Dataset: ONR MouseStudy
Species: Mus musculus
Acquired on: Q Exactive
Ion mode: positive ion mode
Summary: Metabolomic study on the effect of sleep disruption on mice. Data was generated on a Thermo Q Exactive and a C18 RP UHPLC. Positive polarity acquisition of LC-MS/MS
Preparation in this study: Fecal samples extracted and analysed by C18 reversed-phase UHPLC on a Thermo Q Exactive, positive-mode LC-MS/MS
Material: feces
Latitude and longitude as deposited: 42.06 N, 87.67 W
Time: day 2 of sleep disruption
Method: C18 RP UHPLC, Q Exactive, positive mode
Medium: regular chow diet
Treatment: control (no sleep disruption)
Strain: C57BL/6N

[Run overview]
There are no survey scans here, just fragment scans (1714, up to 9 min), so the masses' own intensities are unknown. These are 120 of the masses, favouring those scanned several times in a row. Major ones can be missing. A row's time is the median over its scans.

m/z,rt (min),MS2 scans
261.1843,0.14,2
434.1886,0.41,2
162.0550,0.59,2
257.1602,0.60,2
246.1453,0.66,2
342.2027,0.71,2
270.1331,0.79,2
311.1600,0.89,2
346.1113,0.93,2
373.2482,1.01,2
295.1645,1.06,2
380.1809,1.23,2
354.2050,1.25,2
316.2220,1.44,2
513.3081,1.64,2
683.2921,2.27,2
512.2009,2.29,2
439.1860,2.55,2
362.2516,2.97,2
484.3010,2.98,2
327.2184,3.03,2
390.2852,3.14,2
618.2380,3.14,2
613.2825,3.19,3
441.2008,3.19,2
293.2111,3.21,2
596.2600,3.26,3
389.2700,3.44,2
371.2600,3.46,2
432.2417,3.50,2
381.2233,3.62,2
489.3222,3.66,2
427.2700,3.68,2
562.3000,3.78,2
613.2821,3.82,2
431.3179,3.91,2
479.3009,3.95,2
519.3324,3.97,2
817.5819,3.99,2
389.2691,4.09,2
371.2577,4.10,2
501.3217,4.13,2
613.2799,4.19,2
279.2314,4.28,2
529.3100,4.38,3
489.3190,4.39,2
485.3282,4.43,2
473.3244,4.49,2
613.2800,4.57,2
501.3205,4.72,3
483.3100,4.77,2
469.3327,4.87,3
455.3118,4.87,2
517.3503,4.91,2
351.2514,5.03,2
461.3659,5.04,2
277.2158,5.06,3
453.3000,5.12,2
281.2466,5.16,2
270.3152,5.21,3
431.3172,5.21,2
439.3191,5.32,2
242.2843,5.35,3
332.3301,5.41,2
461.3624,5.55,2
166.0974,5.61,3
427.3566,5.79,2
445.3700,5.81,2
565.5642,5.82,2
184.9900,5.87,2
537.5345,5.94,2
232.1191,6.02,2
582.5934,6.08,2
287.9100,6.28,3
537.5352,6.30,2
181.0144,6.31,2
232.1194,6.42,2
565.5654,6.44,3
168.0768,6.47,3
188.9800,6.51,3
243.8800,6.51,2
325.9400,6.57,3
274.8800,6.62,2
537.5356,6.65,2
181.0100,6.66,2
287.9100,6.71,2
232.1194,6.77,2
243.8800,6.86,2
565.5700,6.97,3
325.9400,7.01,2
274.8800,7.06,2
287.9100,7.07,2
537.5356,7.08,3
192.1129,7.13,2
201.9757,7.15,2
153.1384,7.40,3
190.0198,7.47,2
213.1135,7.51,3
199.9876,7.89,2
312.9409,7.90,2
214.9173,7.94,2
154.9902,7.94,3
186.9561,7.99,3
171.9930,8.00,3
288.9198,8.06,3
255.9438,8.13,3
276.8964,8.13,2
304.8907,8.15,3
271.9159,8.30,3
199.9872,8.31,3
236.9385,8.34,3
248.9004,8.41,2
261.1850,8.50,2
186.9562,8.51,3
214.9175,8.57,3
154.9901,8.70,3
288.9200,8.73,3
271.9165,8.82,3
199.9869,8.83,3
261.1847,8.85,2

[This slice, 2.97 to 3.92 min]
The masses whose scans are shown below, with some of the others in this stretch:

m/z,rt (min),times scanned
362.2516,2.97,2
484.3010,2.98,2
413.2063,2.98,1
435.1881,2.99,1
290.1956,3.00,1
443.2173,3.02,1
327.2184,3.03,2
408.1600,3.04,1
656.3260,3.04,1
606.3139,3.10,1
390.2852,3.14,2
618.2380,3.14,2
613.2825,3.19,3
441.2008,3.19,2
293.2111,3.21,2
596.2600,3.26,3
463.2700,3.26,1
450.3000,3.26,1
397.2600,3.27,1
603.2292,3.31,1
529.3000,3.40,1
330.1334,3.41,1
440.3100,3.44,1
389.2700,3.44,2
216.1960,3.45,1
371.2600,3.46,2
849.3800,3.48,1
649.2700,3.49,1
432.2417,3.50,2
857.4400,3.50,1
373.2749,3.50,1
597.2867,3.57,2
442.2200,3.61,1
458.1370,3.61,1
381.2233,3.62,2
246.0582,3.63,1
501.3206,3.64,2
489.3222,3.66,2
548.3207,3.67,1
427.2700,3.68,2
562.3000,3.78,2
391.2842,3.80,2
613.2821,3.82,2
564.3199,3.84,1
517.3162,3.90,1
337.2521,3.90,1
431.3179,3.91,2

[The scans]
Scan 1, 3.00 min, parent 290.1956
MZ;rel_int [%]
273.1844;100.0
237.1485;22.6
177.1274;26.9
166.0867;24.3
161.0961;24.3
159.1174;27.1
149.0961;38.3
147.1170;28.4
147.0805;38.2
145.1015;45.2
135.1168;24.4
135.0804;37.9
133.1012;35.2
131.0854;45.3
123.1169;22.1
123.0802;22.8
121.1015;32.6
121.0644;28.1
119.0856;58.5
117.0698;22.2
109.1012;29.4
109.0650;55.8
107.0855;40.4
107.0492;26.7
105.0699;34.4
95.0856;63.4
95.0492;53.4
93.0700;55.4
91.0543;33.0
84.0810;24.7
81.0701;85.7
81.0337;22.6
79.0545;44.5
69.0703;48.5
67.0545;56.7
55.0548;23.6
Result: Tentative composition C14H28NO5+. This spectrum alone may not be enough to confirm it.
Peak formulas, by exact mass:
- 55.0548 = C4H7+
- 67.0545 = C5H7+
- 69.0703 = C5H9+
- 79.0545 = C6H7+
- 81.0337 = C5H5O+
- 81.0701 = C6H9+
- 91.0543 = C7H7+
- 93.0700 = C7H9+
- 95.0492 = C6H7O+
- 95.0856 = C7H11+ (C7H17NO5 lost)
- 105.0699 = C8H9+
- 107.0492 = C7H7O+
- 107.0855 = C8H11+
- 109.0650 = C7H9O+
- 109.1012 = C8H13+ (C6H15NO5 lost)
- 117.0698 = C9H9+
- 119.0856 = C9H11+
- 121.0644 = C8H9O+
- 121.1015 = C9H13+
- 123.0802 = C8H11O+
- 123.1169 = C9H15+ (C5H13NO5 lost)
- 131.0854 = C10H11+
- 133.1012 = C10H13+
- 135.0804 = C9H11O+
- 135.1168 = C10H15+
- 145.1015 = C11H13+
- 147.0805 = C10H11O+
- 147.1170 = C11H15+
- 149.0961 = C10H13O+
- 159.1174 = C12H15+
- 161.0961 = C11H13O+
- 177.1274 = C12H17O+
- 237.1485 = C14H21O3+ (2 H2O + NH3 lost)

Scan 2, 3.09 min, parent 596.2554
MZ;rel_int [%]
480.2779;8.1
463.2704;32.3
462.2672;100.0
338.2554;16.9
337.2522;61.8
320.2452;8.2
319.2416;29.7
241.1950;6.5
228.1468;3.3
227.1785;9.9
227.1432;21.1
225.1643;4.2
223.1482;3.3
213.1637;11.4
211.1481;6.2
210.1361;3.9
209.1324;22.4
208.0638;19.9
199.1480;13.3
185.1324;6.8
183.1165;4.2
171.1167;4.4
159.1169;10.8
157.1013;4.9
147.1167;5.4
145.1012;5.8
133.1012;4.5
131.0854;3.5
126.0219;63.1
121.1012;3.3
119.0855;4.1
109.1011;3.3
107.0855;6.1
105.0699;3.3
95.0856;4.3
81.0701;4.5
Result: Tentatively 3-Sulfocholyltaurine, CC(CCC(=O)NCCS(=O)(=O)O)C1CCC2C3C(O)CC4CC(OS(=O)(=O)O)CCC4(C)C3CC(O)C12C or a related isomer (C26H45NO10S2, [M+H]+). Class: Steroids and steroid derivatives.
Possible structures for C26H45NO10S2 [M+H]+ (probability):
- 3-Sulfocholyltaurine, CC(CCC(=O)NCCS(=O)(=O)O)C1CCC2C3C(O)CC4CC(OS(=O)(=O)O)CCC4(C)C3CC(O)C12C 0.40
- CC(CCC(=O)NCCS(=O)(=O)O)C1CCC2C3C(OS(=O)(=O)O)CC4CC(O)CCC4(C)C3CC(O)C12C 0.13
- CC(CCC(=O)NCCS(=O)(=O)O)C1CCC2C3C(OS(=O)(=O)O)C(O)C4CC(O)CCC4(C)C3CCC12C 0.06
- none of these 0.41
Peak formulas, by exact mass:
- 81.0701 = C6H9+
- 95.0856 = C7H11+
- 107.0855 = C8H11+
- 119.0855 = C9H11+
- 126.0219 = C2H8NO3S+
- 133.1012 = C10H13+
- 145.1012 = C11H13+
- 147.1167 = C11H15+
- 157.1013 = C12H13+
- 159.1169 = C12H15+
- 171.1167 = C13H15+
- 183.1165 = C14H15+
- 185.1324 = C14H17+
- 199.1480 = C15H19+
- 208.0638 = C7H14NO4S+
- 209.1324 = C16H17+
- 211.1481 = C16H19+
- 213.1637 = C16H21+
- 225.1643 = C17H21+
- 227.1432 = C16H19O+
- 227.1785 = C17H23+
- 241.1950 = C18H25+
- 319.2416 = C24H31+
- 337.2522 = C24H33O+
- 462.2672 = C22H40NO9+ (C4H6OS2 lost)
- 480.2779 = C22H42NO10+ (C4H4S2 lost)

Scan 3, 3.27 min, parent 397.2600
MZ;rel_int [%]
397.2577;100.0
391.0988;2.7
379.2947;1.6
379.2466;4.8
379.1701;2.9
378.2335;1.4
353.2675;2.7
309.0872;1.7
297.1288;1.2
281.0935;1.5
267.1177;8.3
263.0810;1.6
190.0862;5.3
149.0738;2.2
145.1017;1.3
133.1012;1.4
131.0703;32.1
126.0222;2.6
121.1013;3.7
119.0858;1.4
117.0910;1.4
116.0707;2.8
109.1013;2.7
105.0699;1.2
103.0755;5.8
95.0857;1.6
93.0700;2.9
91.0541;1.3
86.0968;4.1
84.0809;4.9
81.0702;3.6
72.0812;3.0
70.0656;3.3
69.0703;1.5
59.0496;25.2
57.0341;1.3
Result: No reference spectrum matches. No confident formula. Fragments with one fitting formula: 121.1013 C9H13+, 116.0707 C5H10NO2+, 109.1013 C8H13+, 95.0857 C7H11+, 93.0700 C7H9+, 86.0968 C5H12N+, 84.0809 C5H10N+, 81.0702 C6H9+, 72.0812 C4H10N+, 70.0656 C4H8N+, 59.0496 C3H7O+.

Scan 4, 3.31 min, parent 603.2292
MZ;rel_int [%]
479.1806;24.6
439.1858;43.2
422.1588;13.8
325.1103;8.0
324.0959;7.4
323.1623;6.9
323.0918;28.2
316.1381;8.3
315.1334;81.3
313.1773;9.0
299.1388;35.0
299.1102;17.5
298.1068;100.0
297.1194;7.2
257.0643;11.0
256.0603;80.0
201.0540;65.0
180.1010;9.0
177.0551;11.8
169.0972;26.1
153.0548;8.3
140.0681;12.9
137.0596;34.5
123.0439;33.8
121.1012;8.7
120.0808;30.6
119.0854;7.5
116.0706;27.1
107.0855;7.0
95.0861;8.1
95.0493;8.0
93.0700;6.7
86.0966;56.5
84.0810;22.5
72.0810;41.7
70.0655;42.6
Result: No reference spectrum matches. No confident formula. Fragments with one fitting formula: 121.1012 C9H13+, 120.0808 C8H10N+, 119.0854 C9H11+, 116.0706 C5H10NO2+, 107.0855 C8H11+, 95.0861 C7H11+, 93.0700 C7H9+, 86.0966 C5H12N+, 84.0810 C5H10N+, 72.0810 C4H10N+, 70.0655 C4H8N+.

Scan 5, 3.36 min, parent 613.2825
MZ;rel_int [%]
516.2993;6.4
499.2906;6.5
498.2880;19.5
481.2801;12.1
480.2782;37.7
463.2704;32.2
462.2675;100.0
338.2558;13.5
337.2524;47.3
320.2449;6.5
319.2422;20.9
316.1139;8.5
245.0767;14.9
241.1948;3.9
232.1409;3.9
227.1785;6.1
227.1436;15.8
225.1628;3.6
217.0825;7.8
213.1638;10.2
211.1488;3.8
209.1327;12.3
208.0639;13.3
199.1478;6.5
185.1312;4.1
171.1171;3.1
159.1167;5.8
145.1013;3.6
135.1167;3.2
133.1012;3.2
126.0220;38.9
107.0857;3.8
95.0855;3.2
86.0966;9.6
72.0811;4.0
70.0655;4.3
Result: This mass peaks at the same time as that of scan 2, and the two masses fit one molecule, C26H45NO10S2, as [M+H]+ there and [M+NH4]+ here. Tentatively 3-Sulfocholyltaurine, CC(CCC(=O)NCCS(=O)(=O)O)C1CCC2C3C(O)CC4CC(OS(=O)(=O)O)CCC4(C)C3CC(O)C12C or a related isomer (C26H45NO10S2, [M+NH4]+). Class: Steroids and steroid derivatives.
Possible structures for C26H45NO10S2 [M+NH4]+ (probability):
- 3-Sulfocholyltaurine, CC(CCC(=O)NCCS(=O)(=O)O)C1CCC2C3C(O)CC4CC(OS(=O)(=O)O)CCC4(C)C3CC(O)C12C 0.28
- CC(CCC(=O)NCCS(=O)(=O)O)C1CCC2C3C(OS(=O)(=O)O)CC4CC(O)CCC4(C)C3CC(O)C12C 0.14
- CC(CCC(=O)NCCS(=O)(=O)O)C1CCC2C3C(O)CC4CC(O)CCC4(C)C3CC(OS(=O)(=O)O)C12C (in silico) 0.03
- none of these 0.55
Peak formulas, by exact mass:
- 70.0655 = C4H8N+
- 72.0811 = C4H10N+
- 86.0966 = C5H12N+
- 126.0220 = C2H8NO3S+
- 159.1167 = C12H15+
- 199.1478 = C15H19+
- 208.0639 = C7H14NO4S+
- 213.1638 = C16H21+
- 227.1436 = C16H19O+
- 227.1785 = C17H23+
- 516.2993 = C26H46NO7S+ (H3NO3S lost)

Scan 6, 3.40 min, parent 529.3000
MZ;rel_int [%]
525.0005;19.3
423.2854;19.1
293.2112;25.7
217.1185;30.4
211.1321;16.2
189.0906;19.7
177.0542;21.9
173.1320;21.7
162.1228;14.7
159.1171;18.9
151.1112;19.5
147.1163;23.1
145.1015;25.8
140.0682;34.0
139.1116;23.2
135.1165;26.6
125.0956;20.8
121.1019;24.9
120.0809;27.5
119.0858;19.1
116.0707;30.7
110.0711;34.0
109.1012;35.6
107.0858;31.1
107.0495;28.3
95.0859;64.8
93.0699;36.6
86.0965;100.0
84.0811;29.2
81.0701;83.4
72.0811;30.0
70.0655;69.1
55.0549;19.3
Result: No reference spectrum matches. No confident formula. Fragments with one fitting formula: 162.1228 C6H16N3O2+, 159.1171 C12H15+, 145.1015 C11H13+, 135.1165 C10H15+, 121.1019 C9H13+, 120.0809 C8H10N+, 119.0858 C9H11+, 116.0707 C5H10NO2+, 109.1012 C8H13+, 107.0858 C8H11+, 95.0859 C7H11+, 93.0699 C7H9+, 86.0965 C5H12N+, 84.0811 C5H10N+, 81.0701 C6H9+, 72.0811 C4H10N+, 70.0655 C4H8N+, 55.0549 C4H7+.

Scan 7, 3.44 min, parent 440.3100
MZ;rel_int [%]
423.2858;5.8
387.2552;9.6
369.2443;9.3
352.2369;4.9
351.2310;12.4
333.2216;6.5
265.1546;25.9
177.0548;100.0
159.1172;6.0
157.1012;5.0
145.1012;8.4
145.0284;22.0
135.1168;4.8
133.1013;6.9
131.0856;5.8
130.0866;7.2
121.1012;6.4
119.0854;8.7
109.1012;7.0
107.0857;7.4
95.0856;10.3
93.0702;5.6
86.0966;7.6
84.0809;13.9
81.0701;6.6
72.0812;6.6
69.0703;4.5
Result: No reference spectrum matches. No confident formula. Fragments with one fitting formula: 159.1172 C12H15+, 145.1012 C11H13+, 133.1013 C10H13+, 131.0856 C10H11+, 121.1012 C9H13+, 119.0854 C9H11+, 109.1012 C8H13+, 107.0857 C8H11+, 95.0856 C7H11+, 93.0702 C7H9+, 86.0966 C5H12N+, 84.0809 C5H10N+, 81.0701 C6H9+, 72.0812 C4H10N+.

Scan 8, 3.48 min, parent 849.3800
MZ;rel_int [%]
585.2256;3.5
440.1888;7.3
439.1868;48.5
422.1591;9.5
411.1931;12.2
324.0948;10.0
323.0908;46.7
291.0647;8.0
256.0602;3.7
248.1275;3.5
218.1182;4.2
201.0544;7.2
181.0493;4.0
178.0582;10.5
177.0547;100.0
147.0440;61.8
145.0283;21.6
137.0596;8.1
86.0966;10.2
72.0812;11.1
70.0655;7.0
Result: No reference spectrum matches. No confident formula. Fragments with one fitting formula: 86.0966 C5H12N+, 72.0812 C4H10N+, 70.0655 C4H8N+.

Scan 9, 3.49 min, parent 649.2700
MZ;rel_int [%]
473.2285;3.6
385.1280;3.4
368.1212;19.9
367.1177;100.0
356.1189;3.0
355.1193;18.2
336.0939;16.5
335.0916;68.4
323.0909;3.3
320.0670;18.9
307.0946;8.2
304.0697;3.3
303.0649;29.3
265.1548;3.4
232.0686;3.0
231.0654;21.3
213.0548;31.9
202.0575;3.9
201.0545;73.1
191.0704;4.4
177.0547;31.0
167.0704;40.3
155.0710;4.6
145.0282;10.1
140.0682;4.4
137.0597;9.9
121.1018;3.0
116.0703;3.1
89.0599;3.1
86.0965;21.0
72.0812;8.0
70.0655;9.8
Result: C35H41N2O10+; most likely C35H40N2O10 as [M+H]+. No structure assigned.
Possible structures for C35H40N2O10 [M+H]+ (probability):
- COc1cc(C=CC(=O)NCCCCNC(=O)C=Cc2cc(OC)c3c(c2)C(CO)C(c2cc(OC)c(O)c(OC)c2)O3)ccc1O (in silico) 0.10
- none of these 0.90
Peak formulas, by exact mass:
- 70.0655 = C4H8N+
- 72.0812 = C4H10N+
- 86.0965 = C5H12N+
- 137.0597 = C8H9O2+
- 145.0282 = C9H5O2+
- 155.0710 = C8H11O3+
- 167.0704 = C9H11O3+
- 177.0547 = C10H9O3+
- 191.0704 = C11H11O3+
- 201.0545 = C12H9O3+
- 213.0548 = C13H9O3+
- 231.0654 = C13H11O4+
- 303.0649 = C19H11O4+
- 320.0670 = C19H12O5+•
- 335.0916 = C20H15O5+
- 355.1193 = C20H19O6+
- 367.1177 = C21H19O6+

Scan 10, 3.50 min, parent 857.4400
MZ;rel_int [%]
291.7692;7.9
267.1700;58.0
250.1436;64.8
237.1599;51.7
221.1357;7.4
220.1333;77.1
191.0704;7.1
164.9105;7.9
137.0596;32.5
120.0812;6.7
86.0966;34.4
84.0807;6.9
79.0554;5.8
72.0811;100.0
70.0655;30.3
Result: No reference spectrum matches. No confident formula. Fragments with one fitting formula: 120.0812 C8H10N+, 86.0966 C5H12N+, 84.0807 C5H10N+, 79.0554 C6H7+, 72.0811 C4H10N+, 70.0655 C4H8N+.

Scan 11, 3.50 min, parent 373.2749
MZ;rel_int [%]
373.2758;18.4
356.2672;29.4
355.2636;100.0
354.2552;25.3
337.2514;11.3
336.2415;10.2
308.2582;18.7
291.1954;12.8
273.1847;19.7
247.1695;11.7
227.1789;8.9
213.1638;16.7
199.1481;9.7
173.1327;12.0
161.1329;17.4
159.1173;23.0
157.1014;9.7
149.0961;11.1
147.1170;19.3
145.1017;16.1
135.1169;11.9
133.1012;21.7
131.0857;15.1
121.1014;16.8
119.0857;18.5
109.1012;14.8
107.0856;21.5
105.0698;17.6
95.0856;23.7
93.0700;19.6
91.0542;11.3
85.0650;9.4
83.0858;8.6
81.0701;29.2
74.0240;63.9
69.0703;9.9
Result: C24H37O3+; most likely C24H40O5 as [M+H-2H2O]+. No structure assigned. Class: Steroids and steroid derivatives.
Possible structures for C24H40O5 [M+H-2H2O]+ (probability):
- CC(CCC(=O)O)C1CCC2C3C(O)CC4CC(O)CCC4(C)C3C(O)CC12C 0.06
- cholic acid, CC(CCC(=O)O)C1CCC2C3C(O)CC4CC(O)CCC4(C)C3CC(O)C12C 0.04
- none of these 0.90
Peak formulas, by exact mass:
- 69.0703 = C5H9+
- 81.0701 = C6H9+
- 83.0858 = C6H11+
- 85.0650 = C5H9O+
- 91.0542 = C7H7+
- 93.0700 = C7H9+
- 95.0856 = C7H11+
- 105.0698 = C8H9+
- 107.0856 = C8H11+
- 109.1012 = C8H13+
- 119.0857 = C9H11+
- 121.1014 = C9H13+
- 131.0857 = C10H11+
- 133.1012 = C10H13+
- 135.1169 = C10H15+
- 145.1017 = C11H13+
- 147.1170 = C11H15+
- 149.0961 = C10H13O+
- 157.1014 = C12H13+
- 159.1173 = C12H15+
- 161.1329 = C12H17+
- 173.1327 = C13H17+
- 199.1481 = C15H19+ (C9H18O3 lost)
- 213.1638 = C16H21+ (C8H16O3 lost)
- 227.1789 = C17H23+ (C7H14O3 lost)
- 247.1695 = C16H23O2+ (C8H14O lost)
- 273.1847 = C18H25O2+ (C6H12O lost)
- 291.1954 = C18H27O3+ (C6H10 lost)
- 337.2514 = C24H33O+ (2 H2O lost)
- 354.2552 = C24H34O2+•
- 355.2636 = C24H35O2+ (H2O lost)
- 373.2758 = precursor

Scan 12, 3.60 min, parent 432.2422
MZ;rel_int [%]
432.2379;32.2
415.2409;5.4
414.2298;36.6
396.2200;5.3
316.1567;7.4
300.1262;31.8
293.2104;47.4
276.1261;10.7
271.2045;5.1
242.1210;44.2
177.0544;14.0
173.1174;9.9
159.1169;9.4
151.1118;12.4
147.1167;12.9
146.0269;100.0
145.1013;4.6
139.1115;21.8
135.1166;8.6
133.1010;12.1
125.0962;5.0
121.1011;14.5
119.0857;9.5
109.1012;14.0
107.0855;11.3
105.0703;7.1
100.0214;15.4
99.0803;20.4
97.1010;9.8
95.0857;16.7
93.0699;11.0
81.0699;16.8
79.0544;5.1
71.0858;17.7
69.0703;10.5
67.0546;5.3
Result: Tentative composition C21H38NO6S+. This scan alone may not settle the call.
Peak formulas, by exact mass:
- 67.0546 = C5H7+
- 69.0703 = C5H9+
- 71.0858 = C5H11+
- 79.0544 = C6H7+
- 81.0699 = C6H9+
- 93.0699 = C7H9+
- 95.0857 = C7H11+
- 97.1010 = C7H13+
- 99.0803 = C6H11O+
- 100.0214 = C4H6NS+
- 105.0703 = C8H9+
- 107.0855 = C8H11+
- 109.1012 = C8H13+
- 119.0857 = C9H11+
- 121.1011 = C9H13+
- 125.0962 = C8H13O+
- 133.1010 = C10H13+
- 135.1166 = C10H15+
- 139.1115 = C9H15O+
- 145.1013 = C11H13+
- 146.0269 = C5H8NO2S+
- 147.1167 = C11H15+
- 151.1118 = C10H15O+
- 159.1169 = C12H15+
- 173.1174 = C9H17O3+
- 177.0544 = C10H9O3+
- 242.1210 = C12H20NO2S+ (C9H18O4 lost)
- 271.2045 = C19H27O+
- 276.1261 = C12H22NO4S+ (C9H16O2 lost)
- 293.2104 = C18H29O3+ (C3H9NO3S lost)
- 300.1262 = C14H22NO4S+ (C7H16O2 lost)
- 316.1567 = C15H26NO4S+ (C6H12O2 lost)
- 396.2200 = C21H34NO4S+ (2 H2O lost)
- 414.2298 = C21H36NO5S+ (H2O lost)
- 432.2379 = precursor

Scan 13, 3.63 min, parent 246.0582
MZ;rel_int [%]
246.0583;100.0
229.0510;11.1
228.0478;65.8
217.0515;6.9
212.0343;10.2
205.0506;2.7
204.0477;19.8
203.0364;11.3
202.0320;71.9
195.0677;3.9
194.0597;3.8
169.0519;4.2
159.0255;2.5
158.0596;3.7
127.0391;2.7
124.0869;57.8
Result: C13H12NO2S+; most likely C13H11NO2S as [M+H]+. No structure assigned.
Peak formulas, by exact mass:
- 158.0596 = C10H8NO+ (C3H4OS lost)
- 194.0597 = C13H8NO+
- 202.0320 = C11H8NOS+ (C2H4O lost)
- 204.0477 = C11H10NOS+ (C2H2O lost)
- 228.0478 = C13H10NOS+ (H2O lost)
- 246.0583 = precursor

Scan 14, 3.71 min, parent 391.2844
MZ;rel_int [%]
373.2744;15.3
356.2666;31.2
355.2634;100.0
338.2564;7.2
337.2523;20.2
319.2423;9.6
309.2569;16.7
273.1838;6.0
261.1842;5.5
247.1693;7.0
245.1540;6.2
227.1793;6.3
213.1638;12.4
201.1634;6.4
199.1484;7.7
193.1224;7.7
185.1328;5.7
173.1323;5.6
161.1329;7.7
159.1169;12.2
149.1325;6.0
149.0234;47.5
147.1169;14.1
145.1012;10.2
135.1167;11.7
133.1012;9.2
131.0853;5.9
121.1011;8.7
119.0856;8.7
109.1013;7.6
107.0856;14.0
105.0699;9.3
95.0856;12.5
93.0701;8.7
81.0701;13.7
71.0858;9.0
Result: [M+H]+ of C24H38O4; probably 12-Ketolithocholic acid, CC(CCC(=O)O)C1CCC2C3CCC4CC(O)CCC4(C)C3CC(=O)C12C or a near isomer.
Possible structures for C24H38O4 [M+H]+ (probability):
- 12-Ketolithocholic acid, CC(CCC(=O)O)C1CCC2C3CCC4CC(O)CCC4(C)C3CC(=O)C12C 0.28
- 3beta-Hydroxy-11-oxo-5beta-cholan-24-oic Acid, CC(CCC(=O)O)C1CCC2C3CCC4CC(O)CCC4(C)C3C(=O)CC12C 0.12
- 3alpha,7beta-Dihydroxy-5beta-chol-22-en-24-oic Acid, CC(C=CC(=O)O)C1CCC2C3C(O)CC4CC(O)CCC4(C)C3CCC12C 0.06
- 7beta-Hydroxy-12-oxo-5beta-cholan-24-oic Acid, CC(CCC(=O)O)C1CCC2C3C(O)CC4CCCCC4(C)C3CC(=O)C12C 0.05
- none of these 0.49
Peak formulas, by exact mass:
- 71.0858 = C5H11+
- 81.0701 = C6H9+
- 93.0701 = C7H9+
- 95.0856 = C7H11+
- 105.0699 = C8H9+
- 107.0856 = C8H11+
- 109.1013 = C8H13+
- 119.0856 = C9H11+
- 121.1011 = C9H13+
- 131.0853 = C10H11+
- 133.1012 = C10H13+
- 135.1167 = C10H15+
- 145.1012 = C11H13+
- 147.1169 = C11H15+
- 149.0234 = C8H5O3+
- 149.1325 = C11H17+
- 159.1169 = C12H15+
- 161.1329 = C12H17+
- 173.1323 = C13H17+
- 185.1328 = C14H17+
- 193.1224 = C12H17O2+ (C12H22O2 lost)
- 199.1484 = C15H19+ (C9H20O4 lost)
- 201.1634 = C15H21+ (C9H18O4 lost)
- 213.1638 = C16H21+ (C8H18O4 lost)
- 227.1793 = C17H23+ (C7H16O4 lost)
- 245.1540 = C16H21O2+ (C8H18O2 lost)
- 247.1693 = C16H23O2+ (C8H16O2 lost)
- 261.1842 = C17H25O2+ (C7H14O2 lost)
- 273.1838 = C18H25O2+ (C6H14O2 lost)
- 309.2569 = C23H33+
- 319.2423 = C24H31+
- 337.2523 = C24H33O+ (3 H2O lost)
- 355.2634 = C24H35O2+ (2 H2O lost)
- 373.2744 = C24H37O3+ (H2O lost)

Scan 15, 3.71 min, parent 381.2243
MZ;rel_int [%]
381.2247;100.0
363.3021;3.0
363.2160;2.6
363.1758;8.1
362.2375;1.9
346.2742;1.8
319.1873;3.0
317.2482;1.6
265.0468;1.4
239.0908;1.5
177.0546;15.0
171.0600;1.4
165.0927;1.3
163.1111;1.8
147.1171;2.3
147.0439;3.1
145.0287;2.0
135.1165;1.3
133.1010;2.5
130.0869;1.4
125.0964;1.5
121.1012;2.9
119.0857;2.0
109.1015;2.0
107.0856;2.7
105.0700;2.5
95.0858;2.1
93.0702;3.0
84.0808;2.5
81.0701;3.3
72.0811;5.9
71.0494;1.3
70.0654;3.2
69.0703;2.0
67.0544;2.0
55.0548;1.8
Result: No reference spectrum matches. No confident formula. Losses from the precursor: H2O to 363.2160. Fragments with one fitting formula: 147.1171 C11H15+, 135.1165 C10H15+, 133.1010 C10H13+, 130.0869 C6H12NO2+, 121.1012 C9H13+, 119.0857 C9H11+, 109.1015 C8H13+, 107.0856 C8H11+, 105.0700 C8H9+, 95.0858 C7H11+, 93.0702 C7H9+, 84.0808 C5H10N+, 81.0701 C6H9+, 72.0811 C4H10N+, 70.0654 C4H8N+, 69.0703 C5H9+, 67.0544 C5H7+, 55.0548 C4H7+.

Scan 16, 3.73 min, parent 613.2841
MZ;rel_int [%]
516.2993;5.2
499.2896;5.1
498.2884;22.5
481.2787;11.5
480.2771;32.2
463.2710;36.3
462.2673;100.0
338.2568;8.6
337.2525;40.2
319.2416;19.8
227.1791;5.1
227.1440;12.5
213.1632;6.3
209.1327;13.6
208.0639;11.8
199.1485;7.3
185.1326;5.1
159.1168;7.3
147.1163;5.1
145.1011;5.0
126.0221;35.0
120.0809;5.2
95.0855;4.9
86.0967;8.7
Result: Tentatively 3-Sulfocholyltaurine, CC(CCC(=O)NCCS(=O)(=O)O)C1CCC2C3C(O)CC4CC(OS(=O)(=O)O)CCC4(C)C3CC(O)C12C or a related isomer (C26H45NO10S2, [M+NH4]+). Class: Steroids and steroid derivatives.
Possible structures for C26H45NO10S2 [M+NH4]+ (probability):
- 3-Sulfocholyltaurine, CC(CCC(=O)NCCS(=O)(=O)O)C1CCC2C3C(O)CC4CC(OS(=O)(=O)O)CCC4(C)C3CC(O)C12C 0.28
- CC(CCC(=O)NCCS(=O)(=O)O)C1CCC2C3C(OS(=O)(=O)O)CC4CC(O)CCC4(C)C3CC(O)C12C 0.14
- CC(CCC(=O)NCCS(=O)(=O)O)C1CCC2C3C(O)CC4CC(O)CCC4(C)C3CC(OS(=O)(=O)O)C12C (in silico) 0.03
- none of these 0.55
Peak formulas, by exact mass:
- 86.0967 = C5H12N+
- 95.0855 = C7H11+
- 120.0809 = C8H10N+
- 126.0221 = C2H8NO3S+
- 145.1011 = C11H13+
- 147.1163 = C11H15+
- 159.1168 = C12H15+
- 185.1326 = C14H17+
- 199.1485 = C15H19+
- 208.0639 = C7H14NO4S+
- 213.1632 = C16H21+
- 227.1440 = C16H19O+
- 227.1791 = C17H23+
- 462.2673 = C22H40NO9+ (C4H9NOS2 lost)
- 498.2884 = C23H48NO6S2+ (C3HNO4 lost)
- 516.2993 = C26H46NO7S+ (H3NO3S lost)

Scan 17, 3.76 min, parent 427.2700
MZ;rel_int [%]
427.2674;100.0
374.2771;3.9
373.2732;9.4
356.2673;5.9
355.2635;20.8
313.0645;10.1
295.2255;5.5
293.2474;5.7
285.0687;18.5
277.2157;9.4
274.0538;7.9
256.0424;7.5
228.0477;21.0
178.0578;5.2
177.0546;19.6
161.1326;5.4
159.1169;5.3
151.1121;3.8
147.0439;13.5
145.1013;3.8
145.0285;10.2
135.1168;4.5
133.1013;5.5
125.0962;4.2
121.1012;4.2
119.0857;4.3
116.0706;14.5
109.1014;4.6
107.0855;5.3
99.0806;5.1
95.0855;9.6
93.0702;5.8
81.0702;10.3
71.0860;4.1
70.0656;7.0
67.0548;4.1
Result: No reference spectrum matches. No confident formula. Fragments with one fitting formula: 161.1326 C12H17+, 159.1169 C12H15+, 145.1013 C11H13+, 135.1168 C10H15+, 133.1013 C10H13+, 121.1012 C9H13+, 119.0857 C9H11+, 116.0706 C5H10NO2+, 109.1014 C8H13+, 107.0855 C8H11+, 95.0855 C7H11+, 93.0702 C7H9+, 81.0702 C6H9+, 71.0860 C5H11+, 70.0656 C4H8N+, 67.0548 C5H7+.

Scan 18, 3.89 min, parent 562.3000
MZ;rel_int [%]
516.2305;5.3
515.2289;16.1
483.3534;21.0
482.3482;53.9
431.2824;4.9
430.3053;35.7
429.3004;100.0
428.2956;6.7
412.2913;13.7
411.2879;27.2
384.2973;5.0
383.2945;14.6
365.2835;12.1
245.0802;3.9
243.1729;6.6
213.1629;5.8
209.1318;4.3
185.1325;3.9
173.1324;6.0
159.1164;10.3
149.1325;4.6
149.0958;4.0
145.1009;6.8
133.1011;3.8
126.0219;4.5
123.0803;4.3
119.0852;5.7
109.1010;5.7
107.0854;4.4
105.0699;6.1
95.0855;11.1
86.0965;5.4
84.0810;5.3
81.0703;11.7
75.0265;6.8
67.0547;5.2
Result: Tentative composition C27H48NO9S+. This scan alone may not settle the call.
Peak formulas, by exact mass:
- 67.0547 = C5H7+
- 75.0265 = C3H7S+
- 81.0703 = C6H9+
- 95.0855 = C7H11+
- 105.0699 = C8H9+
- 107.0854 = C8H11+
- 109.1010 = C8H13+
- 119.0852 = C9H11+
- 123.0803 = C8H11O+
- 145.1009 = C11H13+
- 149.1325 = C11H17+
- 159.1164 = C12H15+
- 173.1324 = C13H17+
- 209.1318 = C16H17+
- 213.1629 = C16H21+
- 243.1729 = C17H23O+
- 365.2835 = C26H37O+
- 383.2945 = C26H39O2+
- 429.3004 = C24H45O4S+ (C3H3NO5 lost)
- 482.3482 = C27H48NO6+ (SO3 lost)

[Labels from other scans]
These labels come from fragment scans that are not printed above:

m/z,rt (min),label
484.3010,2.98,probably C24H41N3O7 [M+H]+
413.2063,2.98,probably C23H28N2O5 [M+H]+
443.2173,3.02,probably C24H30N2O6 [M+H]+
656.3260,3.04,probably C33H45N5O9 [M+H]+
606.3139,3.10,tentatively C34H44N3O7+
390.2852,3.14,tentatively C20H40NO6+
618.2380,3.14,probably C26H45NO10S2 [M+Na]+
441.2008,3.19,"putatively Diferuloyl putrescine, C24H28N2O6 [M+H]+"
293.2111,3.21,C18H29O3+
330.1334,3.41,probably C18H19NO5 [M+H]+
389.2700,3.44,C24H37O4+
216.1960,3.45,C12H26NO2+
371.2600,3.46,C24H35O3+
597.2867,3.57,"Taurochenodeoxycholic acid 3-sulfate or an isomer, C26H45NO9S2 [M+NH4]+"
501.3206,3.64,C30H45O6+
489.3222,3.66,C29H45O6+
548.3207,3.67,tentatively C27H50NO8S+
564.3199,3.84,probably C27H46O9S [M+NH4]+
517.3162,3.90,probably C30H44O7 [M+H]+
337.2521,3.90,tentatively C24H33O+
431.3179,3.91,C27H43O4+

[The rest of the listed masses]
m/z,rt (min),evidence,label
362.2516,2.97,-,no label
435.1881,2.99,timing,probably [M+Na]+ of the molecule that gives 413.2063 (C23H28N2O5)
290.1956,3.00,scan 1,tentatively C14H28NO5+
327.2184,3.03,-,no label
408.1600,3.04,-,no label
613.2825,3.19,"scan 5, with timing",probably [M+NH4]+ of the molecule that gives 596.2600 (tentatively 3-Sulfocholyltaurine or an isomer)
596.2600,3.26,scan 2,"tentatively 3-Sulfocholyltaurine or an isomer, C26H45NO10S2 [M+H]+"
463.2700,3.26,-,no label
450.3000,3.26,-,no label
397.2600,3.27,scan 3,no label
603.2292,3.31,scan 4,no label
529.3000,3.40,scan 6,no label
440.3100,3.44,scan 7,no label
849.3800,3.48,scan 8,no label
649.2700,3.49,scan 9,probably C35H40N2O10 [M+H]+
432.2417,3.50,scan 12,tentatively C21H38NO6S+
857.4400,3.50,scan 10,no label
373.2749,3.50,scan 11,probably C24H40O5 [M+H-2H2O]+
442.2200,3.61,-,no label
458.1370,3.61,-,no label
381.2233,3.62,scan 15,no label
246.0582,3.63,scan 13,probably C13H11NO2S [M+H]+
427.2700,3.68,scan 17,no label
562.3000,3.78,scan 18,tentatively C27H48NO9S+
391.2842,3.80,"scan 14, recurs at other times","likely 12-Ketolithocholic acid or an isomer, C24H38O4 [M+H]+ (perhaps background, or a peak's tail)"
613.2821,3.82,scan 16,"tentatively 3-Sulfocholyltaurine or an isomer, C26H45NO10S2 [M+NH4]+"

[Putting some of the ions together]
- At 2.98 min, 2 masses probably come from one molecule, C23H28N2O5: 413.2063 [M+H]+ and 435.1881 [M+Na]+.
- At 3.26 min, 2 masses probably come from one molecule, tentatively 3-Sulfocholyltaurine or an isomer (C26H45NO10S2): 596.2600 [M+H]+ and 613.2825 [M+NH4]+.